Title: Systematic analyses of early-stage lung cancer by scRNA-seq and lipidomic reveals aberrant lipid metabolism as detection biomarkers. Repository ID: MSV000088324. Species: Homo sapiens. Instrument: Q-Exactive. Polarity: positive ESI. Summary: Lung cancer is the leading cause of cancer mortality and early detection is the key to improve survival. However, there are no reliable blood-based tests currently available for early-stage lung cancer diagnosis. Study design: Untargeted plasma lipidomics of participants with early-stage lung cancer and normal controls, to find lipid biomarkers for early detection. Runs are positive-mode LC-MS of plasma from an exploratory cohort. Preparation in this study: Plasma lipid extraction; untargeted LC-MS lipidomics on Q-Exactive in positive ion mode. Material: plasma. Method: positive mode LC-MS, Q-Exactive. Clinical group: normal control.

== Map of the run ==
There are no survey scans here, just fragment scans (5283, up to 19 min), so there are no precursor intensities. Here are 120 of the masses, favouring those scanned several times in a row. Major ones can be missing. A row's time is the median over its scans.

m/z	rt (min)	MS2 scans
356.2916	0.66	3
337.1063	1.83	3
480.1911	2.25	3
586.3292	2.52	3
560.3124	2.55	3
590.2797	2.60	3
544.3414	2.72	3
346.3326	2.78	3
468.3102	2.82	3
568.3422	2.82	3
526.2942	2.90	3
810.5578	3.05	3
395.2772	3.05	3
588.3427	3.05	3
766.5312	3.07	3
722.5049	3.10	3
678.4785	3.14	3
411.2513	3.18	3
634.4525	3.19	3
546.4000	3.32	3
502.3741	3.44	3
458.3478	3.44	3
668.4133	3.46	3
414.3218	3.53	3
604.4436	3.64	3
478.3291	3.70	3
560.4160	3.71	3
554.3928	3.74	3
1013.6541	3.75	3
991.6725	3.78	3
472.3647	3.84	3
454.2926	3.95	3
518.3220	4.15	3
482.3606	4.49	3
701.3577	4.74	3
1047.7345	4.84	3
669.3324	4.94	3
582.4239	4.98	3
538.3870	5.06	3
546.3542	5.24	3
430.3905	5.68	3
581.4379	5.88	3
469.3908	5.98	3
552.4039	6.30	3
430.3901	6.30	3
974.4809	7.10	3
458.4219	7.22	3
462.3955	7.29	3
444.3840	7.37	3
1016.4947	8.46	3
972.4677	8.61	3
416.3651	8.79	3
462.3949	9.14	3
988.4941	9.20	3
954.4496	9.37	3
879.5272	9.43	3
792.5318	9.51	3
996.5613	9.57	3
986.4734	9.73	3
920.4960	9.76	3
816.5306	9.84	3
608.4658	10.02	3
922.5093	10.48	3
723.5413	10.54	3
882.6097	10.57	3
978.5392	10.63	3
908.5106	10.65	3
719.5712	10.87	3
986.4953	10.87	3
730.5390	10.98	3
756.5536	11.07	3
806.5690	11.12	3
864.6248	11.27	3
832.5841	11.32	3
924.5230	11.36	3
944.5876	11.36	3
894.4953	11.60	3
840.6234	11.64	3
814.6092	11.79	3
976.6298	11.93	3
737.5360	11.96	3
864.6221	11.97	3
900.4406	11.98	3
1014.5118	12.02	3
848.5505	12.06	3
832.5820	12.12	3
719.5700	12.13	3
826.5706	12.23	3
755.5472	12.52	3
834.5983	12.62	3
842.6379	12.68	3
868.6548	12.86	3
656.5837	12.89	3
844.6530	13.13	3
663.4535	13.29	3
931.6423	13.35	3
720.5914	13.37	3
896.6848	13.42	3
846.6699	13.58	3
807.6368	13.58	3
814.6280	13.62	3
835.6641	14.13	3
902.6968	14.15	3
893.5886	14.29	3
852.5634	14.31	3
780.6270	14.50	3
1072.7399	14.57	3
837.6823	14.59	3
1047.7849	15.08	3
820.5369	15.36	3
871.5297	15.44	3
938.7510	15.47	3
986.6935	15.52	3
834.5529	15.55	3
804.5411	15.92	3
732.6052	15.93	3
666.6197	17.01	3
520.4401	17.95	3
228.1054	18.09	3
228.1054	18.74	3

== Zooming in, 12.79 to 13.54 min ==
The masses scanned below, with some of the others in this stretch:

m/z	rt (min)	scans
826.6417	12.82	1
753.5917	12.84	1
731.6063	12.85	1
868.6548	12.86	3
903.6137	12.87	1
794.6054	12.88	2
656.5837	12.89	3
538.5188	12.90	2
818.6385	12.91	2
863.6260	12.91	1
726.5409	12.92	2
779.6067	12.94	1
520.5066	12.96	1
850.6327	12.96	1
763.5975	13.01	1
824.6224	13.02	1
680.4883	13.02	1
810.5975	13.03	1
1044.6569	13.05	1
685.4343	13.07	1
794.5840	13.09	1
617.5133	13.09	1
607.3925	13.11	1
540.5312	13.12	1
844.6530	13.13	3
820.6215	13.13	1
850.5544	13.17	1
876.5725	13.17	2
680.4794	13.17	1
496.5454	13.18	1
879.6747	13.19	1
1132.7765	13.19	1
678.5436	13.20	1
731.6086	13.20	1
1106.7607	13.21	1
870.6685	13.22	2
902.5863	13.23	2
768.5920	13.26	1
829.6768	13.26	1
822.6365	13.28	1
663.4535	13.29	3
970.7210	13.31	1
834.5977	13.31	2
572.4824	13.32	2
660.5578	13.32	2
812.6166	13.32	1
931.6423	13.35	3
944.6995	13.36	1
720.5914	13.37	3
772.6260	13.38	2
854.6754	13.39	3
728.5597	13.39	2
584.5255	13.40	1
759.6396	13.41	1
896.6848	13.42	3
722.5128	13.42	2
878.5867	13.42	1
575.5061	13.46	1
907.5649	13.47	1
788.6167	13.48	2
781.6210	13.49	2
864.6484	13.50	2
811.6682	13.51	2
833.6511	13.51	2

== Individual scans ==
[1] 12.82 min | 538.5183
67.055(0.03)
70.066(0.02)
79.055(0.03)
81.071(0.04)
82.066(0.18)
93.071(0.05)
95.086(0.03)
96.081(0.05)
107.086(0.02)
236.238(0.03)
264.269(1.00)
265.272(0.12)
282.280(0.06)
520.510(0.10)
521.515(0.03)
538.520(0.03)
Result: The fragments point to ceramide: Cer 18:1;O2/16:0, C34H67NO3, [M+H]+.
Annotated peaks: 82.066 = C5H8N+; 93.071 = C7H9+; 96.081 = C6H10N+; 264.269 = C18H34N+; 282.280 = C18H36NO+; 520.510 = C34H66NO2+ (loss of H2O); 538.520 = C34H68NO3+ (precursor)

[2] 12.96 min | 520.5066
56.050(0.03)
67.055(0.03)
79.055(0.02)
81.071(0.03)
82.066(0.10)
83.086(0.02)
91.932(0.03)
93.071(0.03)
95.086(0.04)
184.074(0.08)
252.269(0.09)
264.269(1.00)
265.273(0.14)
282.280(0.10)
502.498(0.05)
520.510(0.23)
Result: Comes out with scan 1, and together they fit one molecule, C34H67NO3, as [M+H]+ there and [M+H-H2O]+ here. So this ion is probably C34H66NO2+.
Annotated peaks: 82.066 = C5H8N+; 252.269 = C17H34N+; 264.269 = C18H34N+; 282.280 = C18H36NO+; 502.498 = C34H64NO+ (loss of H2O); 520.510 = C34H66NO2+ (precursor)

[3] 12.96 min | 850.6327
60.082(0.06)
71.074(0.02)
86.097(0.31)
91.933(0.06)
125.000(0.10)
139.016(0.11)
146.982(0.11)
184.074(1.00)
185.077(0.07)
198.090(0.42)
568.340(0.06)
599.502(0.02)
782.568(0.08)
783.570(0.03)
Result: Likely formula C49H88NO8P ([M+H]+, ion C49H89NO8P+). (p = 0.90).
Annotated peaks: 60.082 = C3H10N+; 86.097 = C5H12N+; 125.000 = C2H6O4P+; 139.016 = C3H8O4P+; 198.090 = C6H17NO4P+; 568.340 = C30H51NO7P+

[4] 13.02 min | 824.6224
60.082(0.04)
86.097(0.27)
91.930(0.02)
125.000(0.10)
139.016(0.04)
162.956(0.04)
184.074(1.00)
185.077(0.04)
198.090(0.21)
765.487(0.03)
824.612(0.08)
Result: Likely formula C47H86NO8P ([M+H]+, ion C47H87NO8P+). (p = 0.93). Likely class: Glycerophospholipids.
Annotated peaks: 86.097 = C5H12N+; 125.000 = C2H6O4P+; 139.016 = C3H8O4P+; 198.090 = C6H17NO4P+; 824.612 = C47H87NO8P+ (precursor)

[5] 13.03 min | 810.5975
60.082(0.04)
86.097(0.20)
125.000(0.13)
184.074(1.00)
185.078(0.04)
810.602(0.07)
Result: PC 38:4, C46H84NO8P, [M+H]+; phosphatidylcholine by its class-specific fragments.
Annotated peaks: 60.082 = C3H10N+; 86.097 = C5H12N+; 125.000 = C2H6O4P+; 810.602 = C46H85NO8P+ (precursor)

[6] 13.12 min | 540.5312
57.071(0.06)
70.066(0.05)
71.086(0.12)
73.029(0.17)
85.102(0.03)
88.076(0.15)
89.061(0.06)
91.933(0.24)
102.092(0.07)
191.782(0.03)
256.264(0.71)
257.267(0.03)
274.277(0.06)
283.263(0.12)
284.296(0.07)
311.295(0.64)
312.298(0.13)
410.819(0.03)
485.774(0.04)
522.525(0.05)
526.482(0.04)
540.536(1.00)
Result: Ion formula C34H70NO3+; adduct and structure open. (p = 0.98).
Annotated peaks: 57.071 = C4H9+; 70.066 = C4H8N+; 71.086 = C5H11+; 73.029 = C3H5O2+; 85.102 = C6H13+; 88.076 = C4H10NO+; 102.092 = C5H12NO+; 256.264 = C16H34NO+; 274.277 = C16H36NO2+; 283.263 = C18H35O2+; 284.296 = C18H38NO+; 311.295 = C20H39O2+; 522.525 = C34H68NO2+ (loss of H2O); 540.536 = C34H70NO3+ (precursor)
Ranked candidates for C34H69NO3 [M+H]+: 2-[dodecyl(2-hydroxyethyl)amino]ethyl octadecanoate, CCCCCCCCCCCCCCCCCC(=O)OCCN(CCO)CCCCCCCCCCCC 14%; other 86%

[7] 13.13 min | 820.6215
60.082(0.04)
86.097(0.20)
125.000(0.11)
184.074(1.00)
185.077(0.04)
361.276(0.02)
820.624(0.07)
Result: ether phosphatidylcholine; PC O-40:6; C48H86NO7P; [M+H]+. Sum composition; the individual chains are not resolved.
Annotated peaks: 86.097 = C5H12N+; 125.000 = C2H6O4P+; 820.624 = C48H87NO7P+ (precursor)

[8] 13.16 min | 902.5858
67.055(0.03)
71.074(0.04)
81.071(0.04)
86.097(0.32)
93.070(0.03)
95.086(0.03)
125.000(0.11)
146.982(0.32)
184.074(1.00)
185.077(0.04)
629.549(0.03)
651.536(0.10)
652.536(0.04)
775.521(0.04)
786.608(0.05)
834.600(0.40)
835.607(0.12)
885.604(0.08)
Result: Ion formula C49H86NNaO10P+; adduct and structure open. This ion alone may not settle the call. (p = 0.92).
Annotated peaks: 81.071 = C6H9+; 86.097 = C5H12N+; 146.982 = C2H5NaO4P+

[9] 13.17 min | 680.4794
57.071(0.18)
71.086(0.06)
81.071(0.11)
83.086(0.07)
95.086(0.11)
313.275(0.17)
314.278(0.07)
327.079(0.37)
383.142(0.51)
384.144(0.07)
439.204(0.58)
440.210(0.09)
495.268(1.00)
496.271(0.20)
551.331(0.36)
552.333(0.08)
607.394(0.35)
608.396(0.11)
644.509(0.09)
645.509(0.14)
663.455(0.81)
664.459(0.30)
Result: Ion formula C42H67NO4P+; adduct and structure open. (p = 0.94). Likely class: Organic phosphoric acids and derivatives.
Annotated peaks: 57.071 = C4H9+; 71.086 = C5H11+; 81.071 = C6H9+; 83.086 = C6H11+; 95.086 = C7H11+; 327.079 = C18H16O4P+; 383.142 = C22H24O4P+; 439.204 = C26H32O4P+; 495.268 = C30H40O4P+; 551.331 = C34H48O4P+; 607.394 = C38H56O4P+ (loss of C4H11N); 663.455 = C42H64O4P+ (loss of NH3)

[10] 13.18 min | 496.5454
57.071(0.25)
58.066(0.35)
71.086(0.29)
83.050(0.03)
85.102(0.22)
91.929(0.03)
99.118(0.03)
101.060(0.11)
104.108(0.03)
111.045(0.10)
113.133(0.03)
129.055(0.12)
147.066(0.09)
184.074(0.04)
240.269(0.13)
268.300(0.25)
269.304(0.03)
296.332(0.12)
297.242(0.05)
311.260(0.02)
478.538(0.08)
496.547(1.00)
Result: Likely formula C33H69NO ([M+H]+, ion C33H70NO+). (p = 0.94).
Annotated peaks: 57.071 = C4H9+; 58.066 = C3H8N+; 71.086 = C5H11+; 85.102 = C6H13+; 99.118 = C7H15+; 104.108 = C5H14NO+; 113.133 = C8H17+; 240.269 = C16H34N+; 268.300 = C18H38N+; 296.332 = C20H42N+; 478.538 = C33H68N+ (loss of H2O); 496.547 = C33H70NO+ (precursor)

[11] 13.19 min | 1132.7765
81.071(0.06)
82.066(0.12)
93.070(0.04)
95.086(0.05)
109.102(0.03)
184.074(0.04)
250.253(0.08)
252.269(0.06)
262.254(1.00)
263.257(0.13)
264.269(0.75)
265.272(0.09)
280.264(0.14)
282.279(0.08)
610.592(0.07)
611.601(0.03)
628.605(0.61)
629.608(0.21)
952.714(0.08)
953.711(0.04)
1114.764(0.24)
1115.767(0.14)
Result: Likely formula C60H109NO18 ([M+H]+, ion C60H110NO18+). (p = 0.98). Likely class: Sphingolipids.
Annotated peaks: 81.071 = C6H9+; 82.066 = C5H8N+; 95.086 = C7H11+; 250.253 = C17H32N+; 252.269 = C17H34N+; 262.254 = C18H32N+; 264.269 = C18H34N+; 280.264 = C18H34NO+; 282.279 = C18H36NO+; 628.605 = C42H78NO2+; 952.714 = C54H98NO12+; 953.711 = C58H97O10+; 1114.764 = C60H108NO17+ (loss of H2O)
Ranked candidates for C60H109NO18 [M+H]+: CCCCCCCCC=CCCCCCCCCCCCCCC(=O)NC(COC1OC(CO)C(OC2OC(CO)C(OC3OC(CO)C(O)C(O)C3O)C(O)C2O)C(O)C1O)C(O)C=CCCC=CCCCCCCCCC (in silico) 13%; other 87%

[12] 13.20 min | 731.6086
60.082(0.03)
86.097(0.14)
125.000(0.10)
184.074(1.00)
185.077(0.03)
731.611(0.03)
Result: SM 36:1;O2, C41H83N2O6P, [M+H]+; sphingomyelin by its class-specific fragments.
Annotated peaks: 86.097 = C5H12N+; 731.611 = C41H84N2O6P+ (precursor)

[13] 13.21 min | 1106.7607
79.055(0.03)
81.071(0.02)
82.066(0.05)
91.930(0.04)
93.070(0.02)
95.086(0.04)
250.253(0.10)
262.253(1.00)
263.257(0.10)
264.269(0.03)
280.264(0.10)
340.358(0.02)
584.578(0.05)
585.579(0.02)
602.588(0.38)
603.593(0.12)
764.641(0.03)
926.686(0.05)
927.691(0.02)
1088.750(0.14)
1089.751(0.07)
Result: Likely formula C58H107NO18 ([M+H]+, ion C58H108NO18+). (p = 0.99). Likely class: Sphingolipids.
Annotated peaks: 82.066 = C5H8N+; 95.086 = C7H11+; 250.253 = C17H32N+; 262.253 = C18H32N+; 280.264 = C18H34NO+; 1088.750 = C58H106NO17+ (loss of H2O)
Ranked candidates for C58H107NO18 [M+H]+: CCCCCCCCCC=CCCC=CC(O)C(COC1OC(CO)C(OC2OC(CO)C(OC3OC(CO)C(O)C(O)C3O)C(O)C2O)C(O)C1O)NC(=O)CCCCCCCCCCCCCCCCCCCCC 44%; other 56%

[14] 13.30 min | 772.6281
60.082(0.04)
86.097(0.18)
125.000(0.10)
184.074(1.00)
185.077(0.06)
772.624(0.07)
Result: [M+H]+ of PC O-36:2, C44H86NO7P. (p = 0.99).
Annotated peaks: 60.082 = C3H10N+; 86.097 = C5H12N+; 125.000 = C2H6O4P+; 772.624 = C44H87NO7P+ (precursor)

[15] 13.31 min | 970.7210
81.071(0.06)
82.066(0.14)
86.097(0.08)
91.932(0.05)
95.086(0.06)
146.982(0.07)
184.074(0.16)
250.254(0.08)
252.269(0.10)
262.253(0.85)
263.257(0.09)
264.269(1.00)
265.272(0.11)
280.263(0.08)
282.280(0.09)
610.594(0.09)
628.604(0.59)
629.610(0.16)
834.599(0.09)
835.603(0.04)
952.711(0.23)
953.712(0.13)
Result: Likely formula C54H99NO13 ([M+H]+, ion C54H100NO13+). (p = 0.98). Likely class: Sphingolipids.
Annotated peaks: 81.071 = C6H9+; 82.066 = C5H8N+; 86.097 = C5H12N+; 95.086 = C7H11+; 250.254 = C17H32N+; 252.269 = C17H34N+; 262.253 = C18H32N+; 264.269 = C18H34N+; 280.263 = C18H34NO+; 282.280 = C18H36NO+; 610.594 = C42H76NO+; 628.604 = C42H78NO2+; 834.599 = C44H84NO13+; 952.711 = C54H98NO12+ (loss of H2O)

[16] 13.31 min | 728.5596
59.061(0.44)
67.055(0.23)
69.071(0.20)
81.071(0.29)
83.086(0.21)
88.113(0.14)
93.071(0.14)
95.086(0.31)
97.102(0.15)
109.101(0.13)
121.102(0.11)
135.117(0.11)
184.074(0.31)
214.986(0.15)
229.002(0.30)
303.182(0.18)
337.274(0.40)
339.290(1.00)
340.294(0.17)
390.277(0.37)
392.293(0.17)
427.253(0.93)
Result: Ion formula C41H79NO7P+; adduct and structure open. (p = 1.00). Likely class: Glycerophospholipids.
Annotated peaks: 67.055 = C5H7+; 69.071 = C5H9+; 81.071 = C6H9+; 83.086 = C6H11+; 88.113 = C5H14N+; 93.071 = C7H9+; 95.086 = C7H11+; 97.102 = C7H13+; 109.101 = C8H13+; 121.102 = C9H13+; 135.117 = C10H15+; 337.274 = C21H37O3+; 339.290 = C21H39O3+; 390.277 = C20H41NO4P+; 392.293 = C20H43NO4P+

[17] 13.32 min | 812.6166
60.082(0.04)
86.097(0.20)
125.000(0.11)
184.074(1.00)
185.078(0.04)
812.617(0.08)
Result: Lipid: PC 38:3 (C46H86NO8P, [M+H]+).
Annotated peaks: 86.097 = C5H12N+; 125.000 = C2H6O4P+; 812.617 = C46H87NO8P+ (precursor)

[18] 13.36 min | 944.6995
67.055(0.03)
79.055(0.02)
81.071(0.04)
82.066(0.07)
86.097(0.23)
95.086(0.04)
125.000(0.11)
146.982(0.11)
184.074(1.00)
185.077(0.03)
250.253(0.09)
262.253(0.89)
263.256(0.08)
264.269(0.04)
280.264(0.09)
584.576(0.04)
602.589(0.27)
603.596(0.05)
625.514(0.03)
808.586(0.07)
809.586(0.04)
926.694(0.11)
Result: Losses from the precursor: H2O to 926.694. Small ions: 86.097 C5H12N+, 82.066 C5H8N+. Formula: undetermined. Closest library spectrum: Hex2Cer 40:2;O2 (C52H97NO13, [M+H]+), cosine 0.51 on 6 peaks; too weak to name it.

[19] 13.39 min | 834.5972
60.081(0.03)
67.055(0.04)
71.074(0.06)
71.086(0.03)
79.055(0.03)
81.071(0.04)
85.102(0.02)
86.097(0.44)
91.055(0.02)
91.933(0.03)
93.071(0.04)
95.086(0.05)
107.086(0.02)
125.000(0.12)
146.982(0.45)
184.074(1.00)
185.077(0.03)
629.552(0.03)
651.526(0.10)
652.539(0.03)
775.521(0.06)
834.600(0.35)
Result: Elutes with scan 17, and together they fit one molecule, C46H86NO8P, as [M+H]+ there and [M+Na]+ here. Going by this scan only: [M+H]+ of PC 40:6, C48H84NO8P. (p = 0.96).
Annotated peaks: 81.071 = C6H9+; 86.097 = C5H12N+; 95.086 = C7H11+; 125.000 = C2H6O4P+; 834.600 = C48H85NO8P+ (precursor)

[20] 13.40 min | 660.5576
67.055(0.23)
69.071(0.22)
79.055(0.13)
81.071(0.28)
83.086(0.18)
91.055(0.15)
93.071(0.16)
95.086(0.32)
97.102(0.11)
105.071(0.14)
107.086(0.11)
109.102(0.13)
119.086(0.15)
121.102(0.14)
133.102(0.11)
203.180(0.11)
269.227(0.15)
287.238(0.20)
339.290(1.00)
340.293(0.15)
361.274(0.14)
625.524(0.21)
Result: Fragments are those of a diacylglycerol. Mass fits DG 18:1_20:4, C41H70O5, as [M+NH4]+.
Annotated peaks: 67.055 = C5H7+; 69.071 = C5H9+; 79.055 = C6H7+; 81.071 = C6H9+; 83.086 = C6H11+; 91.055 = C7H7+; 93.071 = C7H9+; 95.086 = C7H11+; 97.102 = C7H13+; 105.071 = C8H9+; 107.086 = C8H11+; 109.102 = C8H13+; 119.086 = C9H11+; 121.102 = C9H13+; 133.102 = C10H13+; 203.180 = C15H23+; 269.227 = C20H29+; 287.238 = C20H31O+; 339.290 = C21H39O3+; 361.274 = C23H37O3+; 625.524 = C41H69O4+ (loss of H2O + NH3)

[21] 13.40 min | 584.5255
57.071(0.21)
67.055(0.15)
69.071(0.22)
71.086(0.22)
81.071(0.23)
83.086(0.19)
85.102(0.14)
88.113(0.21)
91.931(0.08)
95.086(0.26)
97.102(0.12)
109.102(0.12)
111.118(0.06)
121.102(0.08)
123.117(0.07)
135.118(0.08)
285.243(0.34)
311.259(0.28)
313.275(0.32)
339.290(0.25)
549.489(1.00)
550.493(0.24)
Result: Ion formula C35H70NO5+; adduct and structure open. (p = 1.00). Likely class: Glycerolipids.
Annotated peaks: 57.071 = C4H9+; 67.055 = C5H7+; 69.071 = C5H9+; 71.086 = C5H11+; 81.071 = C6H9+; 83.086 = C6H11+; 85.102 = C6H13+; 95.086 = C7H11+; 97.102 = C7H13+; 109.102 = C8H13+; 111.118 = C8H15+; 121.102 = C9H13+; 123.117 = C9H15+; 135.118 = C10H15+; 285.243 = C17H33O3+; 311.259 = C19H35O3+; 313.275 = C19H37O3+; 339.290 = C21H39O3+; 549.489 = C35H65O4+ (loss of H2O + NH3)

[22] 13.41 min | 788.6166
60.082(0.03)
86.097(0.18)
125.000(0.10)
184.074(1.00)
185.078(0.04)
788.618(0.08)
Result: Lipid: PC 36:1 (C44H86NO8P, [M+H]+).
Annotated peaks: 86.097 = C5H12N+; 125.000 = C2H6O4P+; 788.618 = C44H87NO8P+ (precursor)

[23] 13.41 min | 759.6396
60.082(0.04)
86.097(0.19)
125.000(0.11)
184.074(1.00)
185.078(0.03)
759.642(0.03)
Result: sphingomyelin; SM 38:1;O2; C43H87N2O6P; [M+H]+.
Annotated peaks: 60.082 = C3H10N+; 86.097 = C5H12N+; 759.642 = C43H88N2O6P+ (precursor)

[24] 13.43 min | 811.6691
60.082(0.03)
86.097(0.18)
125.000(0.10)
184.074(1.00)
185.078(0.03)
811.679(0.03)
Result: SM 42:3;O2, C47H91N2O6P, [M+H]+; sphingomyelin by its class-specific fragments.
Annotated peaks: 86.097 = C5H12N+; 811.679 = C47H92N2O6P+ (precursor)

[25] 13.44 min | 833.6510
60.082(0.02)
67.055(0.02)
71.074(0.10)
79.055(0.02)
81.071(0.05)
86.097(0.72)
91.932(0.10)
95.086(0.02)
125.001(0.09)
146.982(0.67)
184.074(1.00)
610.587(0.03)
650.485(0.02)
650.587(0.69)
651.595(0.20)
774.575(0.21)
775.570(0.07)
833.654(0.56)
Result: Appears at about the same time as scan 24, and the two masses fit one molecule, C47H91N2O6P, as [M+H]+ there and [M+Na]+ here. That would make the ion C47H91N2NaO6P+.
Annotated peaks: 81.071 = C6H9+; 86.097 = C5H12N+; 833.654 = C47H91N2NaO6P+ (precursor)

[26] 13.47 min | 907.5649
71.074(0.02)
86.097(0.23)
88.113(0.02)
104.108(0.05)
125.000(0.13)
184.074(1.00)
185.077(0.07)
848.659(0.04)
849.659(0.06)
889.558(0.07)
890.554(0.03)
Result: Small ions: 104.108 C5H14NO+, 86.097 C5H12N+. Formula: undetermined. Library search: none.

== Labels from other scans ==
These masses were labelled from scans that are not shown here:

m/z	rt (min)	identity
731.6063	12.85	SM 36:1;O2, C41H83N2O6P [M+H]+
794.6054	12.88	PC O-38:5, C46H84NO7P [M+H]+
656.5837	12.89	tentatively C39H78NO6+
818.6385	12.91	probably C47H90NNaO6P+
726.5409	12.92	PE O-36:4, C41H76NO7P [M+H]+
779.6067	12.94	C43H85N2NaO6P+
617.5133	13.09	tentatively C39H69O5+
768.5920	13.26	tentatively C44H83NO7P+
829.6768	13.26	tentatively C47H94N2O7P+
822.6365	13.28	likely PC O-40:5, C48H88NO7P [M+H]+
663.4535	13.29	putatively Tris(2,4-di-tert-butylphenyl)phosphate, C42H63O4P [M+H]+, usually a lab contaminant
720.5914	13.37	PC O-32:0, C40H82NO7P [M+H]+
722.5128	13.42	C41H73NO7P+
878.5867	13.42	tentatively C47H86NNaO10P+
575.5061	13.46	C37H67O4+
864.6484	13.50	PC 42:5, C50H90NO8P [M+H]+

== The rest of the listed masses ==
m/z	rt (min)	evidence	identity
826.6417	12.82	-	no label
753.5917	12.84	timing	probably [M+Na]+ of the molecule that gives 731.6063 (SM 36:1;O2)
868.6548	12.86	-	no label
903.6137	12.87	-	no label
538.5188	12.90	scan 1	Cer 18:1;O2/16:0, C34H67NO3 [M+H]+
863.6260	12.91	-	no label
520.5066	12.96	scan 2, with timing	probably [M+H-H2O]+ of the molecule that gives 538.5188 (Cer 18:1;O2/16:0)
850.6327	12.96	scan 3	probably C49H88NO8P [M+H]+
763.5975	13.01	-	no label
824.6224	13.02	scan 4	probably C47H86NO8P [M+H]+
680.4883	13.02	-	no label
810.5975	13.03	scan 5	PC 38:4, C46H84NO8P [M+H]+
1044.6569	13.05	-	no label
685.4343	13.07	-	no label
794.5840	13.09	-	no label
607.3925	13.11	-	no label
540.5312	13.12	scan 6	C34H70NO3+
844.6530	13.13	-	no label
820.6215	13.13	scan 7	PC O-40:6, C48H86NO7P [M+H]+
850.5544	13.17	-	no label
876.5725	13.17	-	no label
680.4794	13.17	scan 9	C42H67NO4P+
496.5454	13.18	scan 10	probably C33H69NO [M+H]+
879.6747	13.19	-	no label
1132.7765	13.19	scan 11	probably C60H109NO18 [M+H]+
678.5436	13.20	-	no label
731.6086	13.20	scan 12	SM 36:1;O2, C41H83N2O6P [M+H]+
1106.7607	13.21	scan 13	probably C58H107NO18 [M+H]+
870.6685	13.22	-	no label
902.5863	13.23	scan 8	probably C49H86NNaO10P+
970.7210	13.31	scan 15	probably C54H99NO13 [M+H]+
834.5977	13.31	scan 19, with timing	PC 40:6, C48H84NO8P [M+H]+, though it may just be [M+Na]+ of the molecule that gives 812.6166 (PC 38:3)
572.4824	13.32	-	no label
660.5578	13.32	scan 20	DG 18:1_20:4, C41H70O5 [M+NH4]+
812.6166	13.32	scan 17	PC 38:3, C46H86NO8P [M+H]+
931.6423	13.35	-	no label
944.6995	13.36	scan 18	no label
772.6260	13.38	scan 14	PC O-36:2, C44H86NO7P [M+H]+
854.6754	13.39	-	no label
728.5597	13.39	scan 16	C41H79NO7P+
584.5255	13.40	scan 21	C35H70NO5+
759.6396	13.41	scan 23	SM 38:1;O2, C43H87N2O6P [M+H]+
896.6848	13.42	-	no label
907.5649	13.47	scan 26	no label
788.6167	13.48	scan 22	PC 36:1, C44H86NO8P [M+H]+
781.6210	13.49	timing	probably [M+Na]+ of the molecule that gives 759.6396 (SM 38:1;O2)
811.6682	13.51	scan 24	SM 42:3;O2, C47H91N2O6P [M+H]+
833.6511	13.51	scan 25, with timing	probably [M+Na]+ of the molecule that gives 811.6682 (SM 42:3;O2)

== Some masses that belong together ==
- At 12.85 min, 2 masses probably come from one molecule, SM 36:1;O2 (C41H83N2O6P): 731.6063 [M+H]+ and 753.5917 [M+Na]+.
- At 12.90 min, 2 masses probably come from one molecule, Cer 18:1;O2/16:0 (C34H67NO3): 538.5188 [M+H]+ and 520.5066 [M+H-H2O]+.
- At 13.41 min, 2 masses probably come from one molecule, SM 38:1;O2 (C43H87N2O6P): 759.6396 [M+H]+ and 781.6210 [M+Na]+.
- At 13.51 min, 2 masses probably come from one molecule, SM 42:3;O2 (C47H91N2O6P): 811.6682 [M+H]+ and 833.6511 [M+Na]+.